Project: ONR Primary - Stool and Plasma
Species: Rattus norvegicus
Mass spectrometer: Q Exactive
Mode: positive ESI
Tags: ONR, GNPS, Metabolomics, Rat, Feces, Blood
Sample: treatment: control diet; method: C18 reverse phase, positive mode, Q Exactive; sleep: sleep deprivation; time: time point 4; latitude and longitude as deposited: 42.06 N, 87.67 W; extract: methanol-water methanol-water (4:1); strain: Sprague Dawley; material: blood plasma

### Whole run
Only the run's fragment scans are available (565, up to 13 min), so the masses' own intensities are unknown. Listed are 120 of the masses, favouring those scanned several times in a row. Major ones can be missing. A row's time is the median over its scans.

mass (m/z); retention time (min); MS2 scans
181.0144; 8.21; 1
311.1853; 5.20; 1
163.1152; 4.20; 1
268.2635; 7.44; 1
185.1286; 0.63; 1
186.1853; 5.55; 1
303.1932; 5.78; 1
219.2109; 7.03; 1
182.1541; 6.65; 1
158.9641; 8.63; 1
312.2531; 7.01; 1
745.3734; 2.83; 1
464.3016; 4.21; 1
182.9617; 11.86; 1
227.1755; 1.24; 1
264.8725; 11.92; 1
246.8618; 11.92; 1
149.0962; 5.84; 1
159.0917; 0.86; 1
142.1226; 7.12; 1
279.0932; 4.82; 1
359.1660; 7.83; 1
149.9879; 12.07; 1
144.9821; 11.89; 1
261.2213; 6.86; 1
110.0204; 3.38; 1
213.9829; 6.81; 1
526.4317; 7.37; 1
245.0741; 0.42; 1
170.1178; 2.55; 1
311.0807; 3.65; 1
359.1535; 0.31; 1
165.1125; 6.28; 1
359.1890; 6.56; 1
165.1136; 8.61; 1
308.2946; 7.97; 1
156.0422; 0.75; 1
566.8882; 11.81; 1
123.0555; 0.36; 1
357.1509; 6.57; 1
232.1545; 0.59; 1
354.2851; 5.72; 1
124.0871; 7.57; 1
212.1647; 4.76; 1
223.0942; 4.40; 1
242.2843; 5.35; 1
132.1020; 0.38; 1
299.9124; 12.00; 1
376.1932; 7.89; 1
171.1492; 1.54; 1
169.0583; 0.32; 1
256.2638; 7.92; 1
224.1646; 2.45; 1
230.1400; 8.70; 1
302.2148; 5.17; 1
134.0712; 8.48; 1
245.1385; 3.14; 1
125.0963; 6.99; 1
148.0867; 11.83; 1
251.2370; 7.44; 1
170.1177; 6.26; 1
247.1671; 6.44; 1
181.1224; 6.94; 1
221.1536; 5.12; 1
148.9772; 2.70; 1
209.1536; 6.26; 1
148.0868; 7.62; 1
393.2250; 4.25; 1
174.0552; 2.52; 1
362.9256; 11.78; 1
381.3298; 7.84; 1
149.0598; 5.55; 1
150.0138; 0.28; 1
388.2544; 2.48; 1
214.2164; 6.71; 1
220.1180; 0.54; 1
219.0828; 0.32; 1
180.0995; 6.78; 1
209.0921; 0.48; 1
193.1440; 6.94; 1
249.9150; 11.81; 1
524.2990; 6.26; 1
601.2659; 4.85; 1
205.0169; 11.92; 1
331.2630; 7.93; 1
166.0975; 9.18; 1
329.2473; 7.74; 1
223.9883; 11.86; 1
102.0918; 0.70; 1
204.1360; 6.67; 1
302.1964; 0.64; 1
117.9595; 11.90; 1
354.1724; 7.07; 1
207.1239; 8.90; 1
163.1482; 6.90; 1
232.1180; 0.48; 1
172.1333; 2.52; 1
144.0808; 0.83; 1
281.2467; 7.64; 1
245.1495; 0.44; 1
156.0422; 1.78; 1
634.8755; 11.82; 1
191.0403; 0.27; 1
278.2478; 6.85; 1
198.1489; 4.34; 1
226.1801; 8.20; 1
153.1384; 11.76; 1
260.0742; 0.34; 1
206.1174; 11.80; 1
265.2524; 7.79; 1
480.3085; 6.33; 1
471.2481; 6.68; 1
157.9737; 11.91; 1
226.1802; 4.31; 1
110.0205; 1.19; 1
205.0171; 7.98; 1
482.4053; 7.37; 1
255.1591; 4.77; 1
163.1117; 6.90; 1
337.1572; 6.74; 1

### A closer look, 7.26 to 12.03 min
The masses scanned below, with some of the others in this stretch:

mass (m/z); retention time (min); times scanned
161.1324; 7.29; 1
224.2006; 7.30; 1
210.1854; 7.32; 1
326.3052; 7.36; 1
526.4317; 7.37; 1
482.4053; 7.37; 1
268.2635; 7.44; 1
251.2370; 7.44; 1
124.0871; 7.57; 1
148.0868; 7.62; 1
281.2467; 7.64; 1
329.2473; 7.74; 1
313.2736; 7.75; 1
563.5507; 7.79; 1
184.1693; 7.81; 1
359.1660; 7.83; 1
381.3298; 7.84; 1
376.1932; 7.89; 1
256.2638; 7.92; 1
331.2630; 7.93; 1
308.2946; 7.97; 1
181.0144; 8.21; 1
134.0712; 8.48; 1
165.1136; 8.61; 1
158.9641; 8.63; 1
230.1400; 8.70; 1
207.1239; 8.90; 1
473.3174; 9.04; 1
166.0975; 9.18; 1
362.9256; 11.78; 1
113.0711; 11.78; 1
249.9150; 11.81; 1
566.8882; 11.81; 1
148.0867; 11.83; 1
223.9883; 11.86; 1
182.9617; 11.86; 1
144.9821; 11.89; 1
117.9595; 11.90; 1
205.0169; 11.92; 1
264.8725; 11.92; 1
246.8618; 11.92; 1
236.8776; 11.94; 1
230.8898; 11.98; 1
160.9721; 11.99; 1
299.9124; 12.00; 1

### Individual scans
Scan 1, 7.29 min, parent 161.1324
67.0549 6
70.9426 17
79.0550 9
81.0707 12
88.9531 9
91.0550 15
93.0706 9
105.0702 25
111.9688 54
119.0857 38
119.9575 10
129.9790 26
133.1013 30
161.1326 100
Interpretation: Composition C12H17+; not identified further. Possibly formed in the source.
Assigned peaks: 67.0549 C5H7+ loss of C7H10 | 79.0550 C6H7+ loss of C6H10 | 81.0707 C6H9+ loss of C6H8 | 91.0550 C7H7+ loss of C5H10 | 93.0706 C7H9+ loss of C5H8 | 105.0702 C8H9+ loss of C4H8 | 119.0857 C9H11+ loss of C3H6 | 133.1013 C10H13+ loss of C2H4 | 161.1326 C12H17+ precursor

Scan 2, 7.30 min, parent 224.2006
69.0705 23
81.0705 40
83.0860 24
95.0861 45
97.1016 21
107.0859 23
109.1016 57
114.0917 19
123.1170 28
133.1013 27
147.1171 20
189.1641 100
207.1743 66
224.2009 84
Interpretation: Composition C14H26NO+; not identified further.
Assigned peaks: 69.0705 C5H9+ | 81.0705 C6H9+ | 83.0860 C6H11+ | 95.0861 C7H11+ | 97.1016 C7H13+ | 107.0859 C8H11+ | 109.1016 C8H13+ | 114.0917 C6H12NO+ | 123.1170 C9H15+ | 147.1171 C11H15+ | 189.1641 C14H21+ loss of H2O + NH3 | 207.1743 C14H23O+ loss of NH3 | 224.2009 C14H26NO+ precursor

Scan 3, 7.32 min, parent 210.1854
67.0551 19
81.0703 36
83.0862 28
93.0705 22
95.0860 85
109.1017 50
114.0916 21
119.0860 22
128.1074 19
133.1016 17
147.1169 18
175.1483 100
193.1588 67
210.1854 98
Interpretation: Composition C13H24NO+; not identified further.
Assigned peaks: 67.0551 C5H7+ | 81.0703 C6H9+ | 83.0862 C6H11+ | 93.0705 C7H9+ | 95.0860 C7H11+ | 109.1017 C8H13+ | 114.0916 C6H12NO+ loss of C7H12 | 128.1074 C7H14NO+ loss of C6H10 | 133.1016 C10H13+ | 147.1169 C11H15+ | 175.1483 C13H19+ loss of H2O + NH3 | 193.1588 C13H21O+ loss of NH3 | 210.1854 C13H24NO+ precursor

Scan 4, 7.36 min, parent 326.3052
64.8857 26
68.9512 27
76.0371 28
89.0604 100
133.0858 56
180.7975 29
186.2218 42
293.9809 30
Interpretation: C20H40NO2+; most likely C20H39NO2 as [M+H]+. No structure assigned.

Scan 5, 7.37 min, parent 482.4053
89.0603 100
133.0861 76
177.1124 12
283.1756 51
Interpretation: C25H56NO7+; most likely C25H52O7 as [M+NH4]+. No structure assigned. Class: Organooxygen compounds.
Assigned peaks: 283.1756 C12H27O7+
Structure candidates for C25H52O7 [M+NH4]+, most likely first: CCCCCCCCCCCCCOCCOCCOCCOCCOCCOCCO (0.28) | CCCCCCCCCCCC(C)OCCOCCOCCOCCOCCOCCO (in silico) (0.06) | none of these (0.66)

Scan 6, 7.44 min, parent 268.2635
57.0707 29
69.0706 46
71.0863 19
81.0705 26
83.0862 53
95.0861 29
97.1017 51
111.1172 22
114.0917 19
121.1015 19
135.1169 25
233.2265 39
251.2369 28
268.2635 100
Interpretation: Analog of FA 18:1 amide; mass difference -14.0157, -CH2. Likely C17H33NO, observed as [M+H]+. Most simply one CH2 fewer (demethylated form or lower homolog), position undetermined.
Assigned peaks: 57.0707 C4H9+ | 69.0706 C5H9+ | 71.0863 C5H11+ | 81.0705 C6H9+ | 83.0862 C6H11+ | 95.0861 C7H11+ | 97.1017 C7H13+ | 111.1172 C8H15+ | 114.0917 C6H12NO+ | 121.1015 C9H13+ | 135.1169 C10H15+ | 233.2265 C17H29+ loss of H2O + NH3 | 251.2369 C17H31O+ loss of NH3 | 268.2635 C17H34NO+ precursor

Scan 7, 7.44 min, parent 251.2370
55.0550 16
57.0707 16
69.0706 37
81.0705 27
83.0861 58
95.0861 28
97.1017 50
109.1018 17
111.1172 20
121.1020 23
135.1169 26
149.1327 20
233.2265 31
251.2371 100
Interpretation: Comes out with scan 6, and the two masses fit one molecule, C17H33NO, as [M+H]+ there and [M+H-NH3]+ here. That would make the ion C17H31O+.
Assigned peaks: 55.0550 C4H7+ | 57.0707 C4H9+ | 69.0706 C5H9+ | 81.0705 C6H9+ | 83.0861 C6H11+ | 95.0861 C7H11+ | 97.1017 C7H13+ | 109.1018 C8H13+ | 111.1172 C8H15+ | 121.1020 C9H13+ | 135.1169 C10H15+ | 149.1327 C11H17+ | 233.2265 C17H29+ loss of H2O | 251.2371 C17H31O+ precursor

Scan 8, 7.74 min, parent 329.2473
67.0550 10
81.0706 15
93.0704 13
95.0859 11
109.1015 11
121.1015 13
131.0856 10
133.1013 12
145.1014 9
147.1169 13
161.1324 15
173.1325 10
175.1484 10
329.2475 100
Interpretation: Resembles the [M+H]+ spectrum of FA 22:5 (m/z 331.2632); the precursor differs by -H2. Ion C22H33O2+, neutral C22H32O2. Probably two fewer hydrogens (one more ring or double bond); the site is not known. The link is tentative.
Assigned peaks: 81.0706 C6H9+ | 93.0704 C7H9+ | 95.0859 C7H11+ | 109.1015 C8H13+ | 121.1015 C9H13+ | 131.0856 C10H11+ | 133.1013 C10H13+ | 145.1014 C11H13+ | 147.1169 C11H15+ | 161.1324 C12H17+ | 173.1325 C13H17+ | 175.1484 C13H19+ | 329.2475 C22H33O2+ precursor

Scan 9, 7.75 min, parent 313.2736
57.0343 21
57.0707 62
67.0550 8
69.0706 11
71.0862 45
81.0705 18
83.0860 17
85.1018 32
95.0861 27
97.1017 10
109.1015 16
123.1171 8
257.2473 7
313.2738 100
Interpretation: [M+H-H2O]+ of MG 16:0, C19H38O4.
Assigned peaks: 57.0343 C3H5O+ | 57.0707 C4H9+ | 67.0550 C5H7+ | 69.0706 C5H9+ | 71.0862 C5H11+ | 81.0705 C6H9+ | 83.0860 C6H11+ | 85.1018 C6H13+ | 95.0861 C7H11+ | 97.1017 C7H13+ | 109.1015 C8H13+ | 123.1171 C9H15+ | 257.2473 C16H33O2+ loss of C3H4O | 313.2738 C19H37O3+ precursor

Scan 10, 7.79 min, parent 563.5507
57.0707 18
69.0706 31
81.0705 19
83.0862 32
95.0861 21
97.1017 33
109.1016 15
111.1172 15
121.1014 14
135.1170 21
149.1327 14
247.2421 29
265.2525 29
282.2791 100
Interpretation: Composition C36H71N2O2+; not identified further. Class: Fatty Acyls.
Assigned peaks: 57.0707 C4H9+ | 69.0706 C5H9+ | 81.0705 C6H9+ | 83.0862 C6H11+ | 95.0861 C7H11+ | 97.1017 C7H13+ | 109.1016 C8H13+ | 111.1172 C8H15+ | 121.1014 C9H13+ | 135.1170 C10H15+ | 149.1327 C11H17+ | 247.2421 C18H31+ | 265.2525 C18H33O+ | 282.2791 C18H36NO+

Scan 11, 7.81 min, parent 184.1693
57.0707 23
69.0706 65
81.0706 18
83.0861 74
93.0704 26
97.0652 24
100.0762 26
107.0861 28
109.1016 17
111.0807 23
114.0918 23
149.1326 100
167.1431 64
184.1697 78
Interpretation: Composition C11H22NO+; not identified further.
Assigned peaks: 57.0707 C4H9+ | 69.0706 C5H9+ | 81.0706 C6H9+ | 83.0861 C6H11+ | 93.0704 C7H9+ | 97.0652 C6H9O+ loss of C5H13N | 100.0762 C5H10NO+ loss of C6H12 | 107.0861 C8H11+ | 109.1016 C8H13+ loss of C3H9NO | 111.0807 C7H11O+ loss of C4H11N | 114.0918 C6H12NO+ loss of C5H10 | 149.1326 C11H17+ loss of H2O + NH3 | 167.1431 C11H19O+ loss of NH3 | 184.1697 C11H22NO+ precursor
Structure candidates for C11H23NO2 [M+H-H2O]+, most likely first: 3-hydroxyundecanamide, CCCCCCCCC(O)CC(N)=O (0.23) | none of these (0.77)

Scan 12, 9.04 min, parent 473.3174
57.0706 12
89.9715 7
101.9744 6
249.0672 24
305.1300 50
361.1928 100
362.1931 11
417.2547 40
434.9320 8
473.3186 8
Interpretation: C29H46O3P+; most likely C29H45O3P as [M+H]+. No structure assigned. Class: Benzene and substituted derivatives.
Assigned peaks: 57.0706 C4H9+ | 249.0672 C13H14O3P+ | 305.1300 C17H22O3P+ | 361.1928 C21H30O3P+ | 473.3186 C29H46O3P+ precursor
Structure candidates for C29H45O3P [M+H]+, most likely first: CC(C)(C)c1ccc(OP(C)(=O)Oc2ccc(C(C)(C)C)cc2C(C)(C)C)c(C(C)(C)C)c1 (0.25) | bis(2,4-ditert-butylphenyl) methyl phosphite, COP(Oc1ccc(C(C)(C)C)cc1C(C)(C)C)Oc1ccc(C(C)(C)C)cc1C(C)(C)C (0.14) | Cc1cc(C(C)(C)C)c(OP(O)Oc2ccc(C(C)(C)C)cc2C(C)(C)C)c(C(C)(C)C)c1 (0.11) | none of these (0.50)

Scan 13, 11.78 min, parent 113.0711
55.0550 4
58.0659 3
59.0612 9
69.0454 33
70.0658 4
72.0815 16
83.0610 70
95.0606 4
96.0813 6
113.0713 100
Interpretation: Composition C5H9N2O+; not identified further.
Assigned peaks: 55.0550 C4H7+ loss of CH2N2O | 58.0659 C3H8N+ loss of C2HNO | 59.0612 C2H7N2+ loss of C3H2O | 69.0454 C3H5N2+ loss of C2H4O | 70.0658 C4H8N+ loss of HNCO | 83.0610 C4H7N2+ loss of CH2O | 95.0606 C5H7N2+ loss of H2O | 113.0713 C5H9N2O+ precursor
Structure candidates for C5H8N2O [M+H]+, most likely first: OCCn1ccnc1 (0.14) | none of these (0.86)

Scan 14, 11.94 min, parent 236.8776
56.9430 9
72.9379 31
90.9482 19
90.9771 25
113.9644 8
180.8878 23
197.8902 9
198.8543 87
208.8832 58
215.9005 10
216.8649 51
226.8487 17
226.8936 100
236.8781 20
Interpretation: Reads as inorganic or metal-containing ion.

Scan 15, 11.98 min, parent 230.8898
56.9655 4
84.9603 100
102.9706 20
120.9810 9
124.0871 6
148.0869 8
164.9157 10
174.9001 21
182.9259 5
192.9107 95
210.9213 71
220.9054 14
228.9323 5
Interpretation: Reads as inorganic or metal-containing ion.

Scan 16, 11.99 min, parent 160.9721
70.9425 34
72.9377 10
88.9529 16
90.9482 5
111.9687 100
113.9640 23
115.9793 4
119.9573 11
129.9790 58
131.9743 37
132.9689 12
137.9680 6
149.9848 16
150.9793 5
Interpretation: Reads as inorganic or metal-containing ion.

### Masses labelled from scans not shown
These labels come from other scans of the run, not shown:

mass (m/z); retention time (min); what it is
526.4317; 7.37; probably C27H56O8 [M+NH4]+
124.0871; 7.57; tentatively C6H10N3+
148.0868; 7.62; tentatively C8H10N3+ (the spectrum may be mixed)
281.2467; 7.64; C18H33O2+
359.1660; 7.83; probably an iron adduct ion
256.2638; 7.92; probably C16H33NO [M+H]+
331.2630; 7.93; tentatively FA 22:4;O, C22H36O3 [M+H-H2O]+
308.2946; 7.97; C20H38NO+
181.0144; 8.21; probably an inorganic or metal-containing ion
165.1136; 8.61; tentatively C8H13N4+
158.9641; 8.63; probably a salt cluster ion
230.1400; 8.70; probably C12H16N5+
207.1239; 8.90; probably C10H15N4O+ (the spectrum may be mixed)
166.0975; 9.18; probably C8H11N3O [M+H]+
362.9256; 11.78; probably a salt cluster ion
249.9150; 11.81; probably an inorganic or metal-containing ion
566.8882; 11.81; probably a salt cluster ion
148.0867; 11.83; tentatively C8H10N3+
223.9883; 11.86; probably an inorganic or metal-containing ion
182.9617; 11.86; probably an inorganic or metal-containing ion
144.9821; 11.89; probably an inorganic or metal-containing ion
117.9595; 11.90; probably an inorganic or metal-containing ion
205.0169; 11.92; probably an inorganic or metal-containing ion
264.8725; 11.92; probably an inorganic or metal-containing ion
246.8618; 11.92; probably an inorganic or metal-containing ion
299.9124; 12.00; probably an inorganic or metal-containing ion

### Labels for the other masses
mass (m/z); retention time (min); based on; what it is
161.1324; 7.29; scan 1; C12H17+
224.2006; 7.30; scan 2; C14H26NO+
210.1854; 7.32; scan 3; C13H24NO+
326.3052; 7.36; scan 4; probably C20H39NO2 [M+H]+
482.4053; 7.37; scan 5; probably C25H52O7 [M+NH4]+
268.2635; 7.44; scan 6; probably C17H33NO [M+H]+
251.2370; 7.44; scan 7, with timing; probably [M+H-NH3]+ of the molecule that gives 268.2635 (C17H33NO)
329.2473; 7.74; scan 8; probably C22H32O2 [M+H]+
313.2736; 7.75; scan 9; MG 16:0, C19H38O4 [M+H-H2O]+
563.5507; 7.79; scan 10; C36H71N2O2+
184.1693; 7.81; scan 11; C11H22NO+
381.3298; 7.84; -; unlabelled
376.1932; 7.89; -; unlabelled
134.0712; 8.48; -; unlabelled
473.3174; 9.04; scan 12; probably C29H45O3P [M+H]+
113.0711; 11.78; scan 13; C5H9N2O+
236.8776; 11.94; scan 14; probably an inorganic or metal-containing ion
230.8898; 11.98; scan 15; probably an inorganic or metal-containing ion
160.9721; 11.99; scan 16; probably an inorganic or metal-containing ion

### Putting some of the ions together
- At 7.44 min, 2 masses probably come from one molecule, C17H33NO: 268.2635 [M+H]+ and 251.2370 [M+H-NH3]+.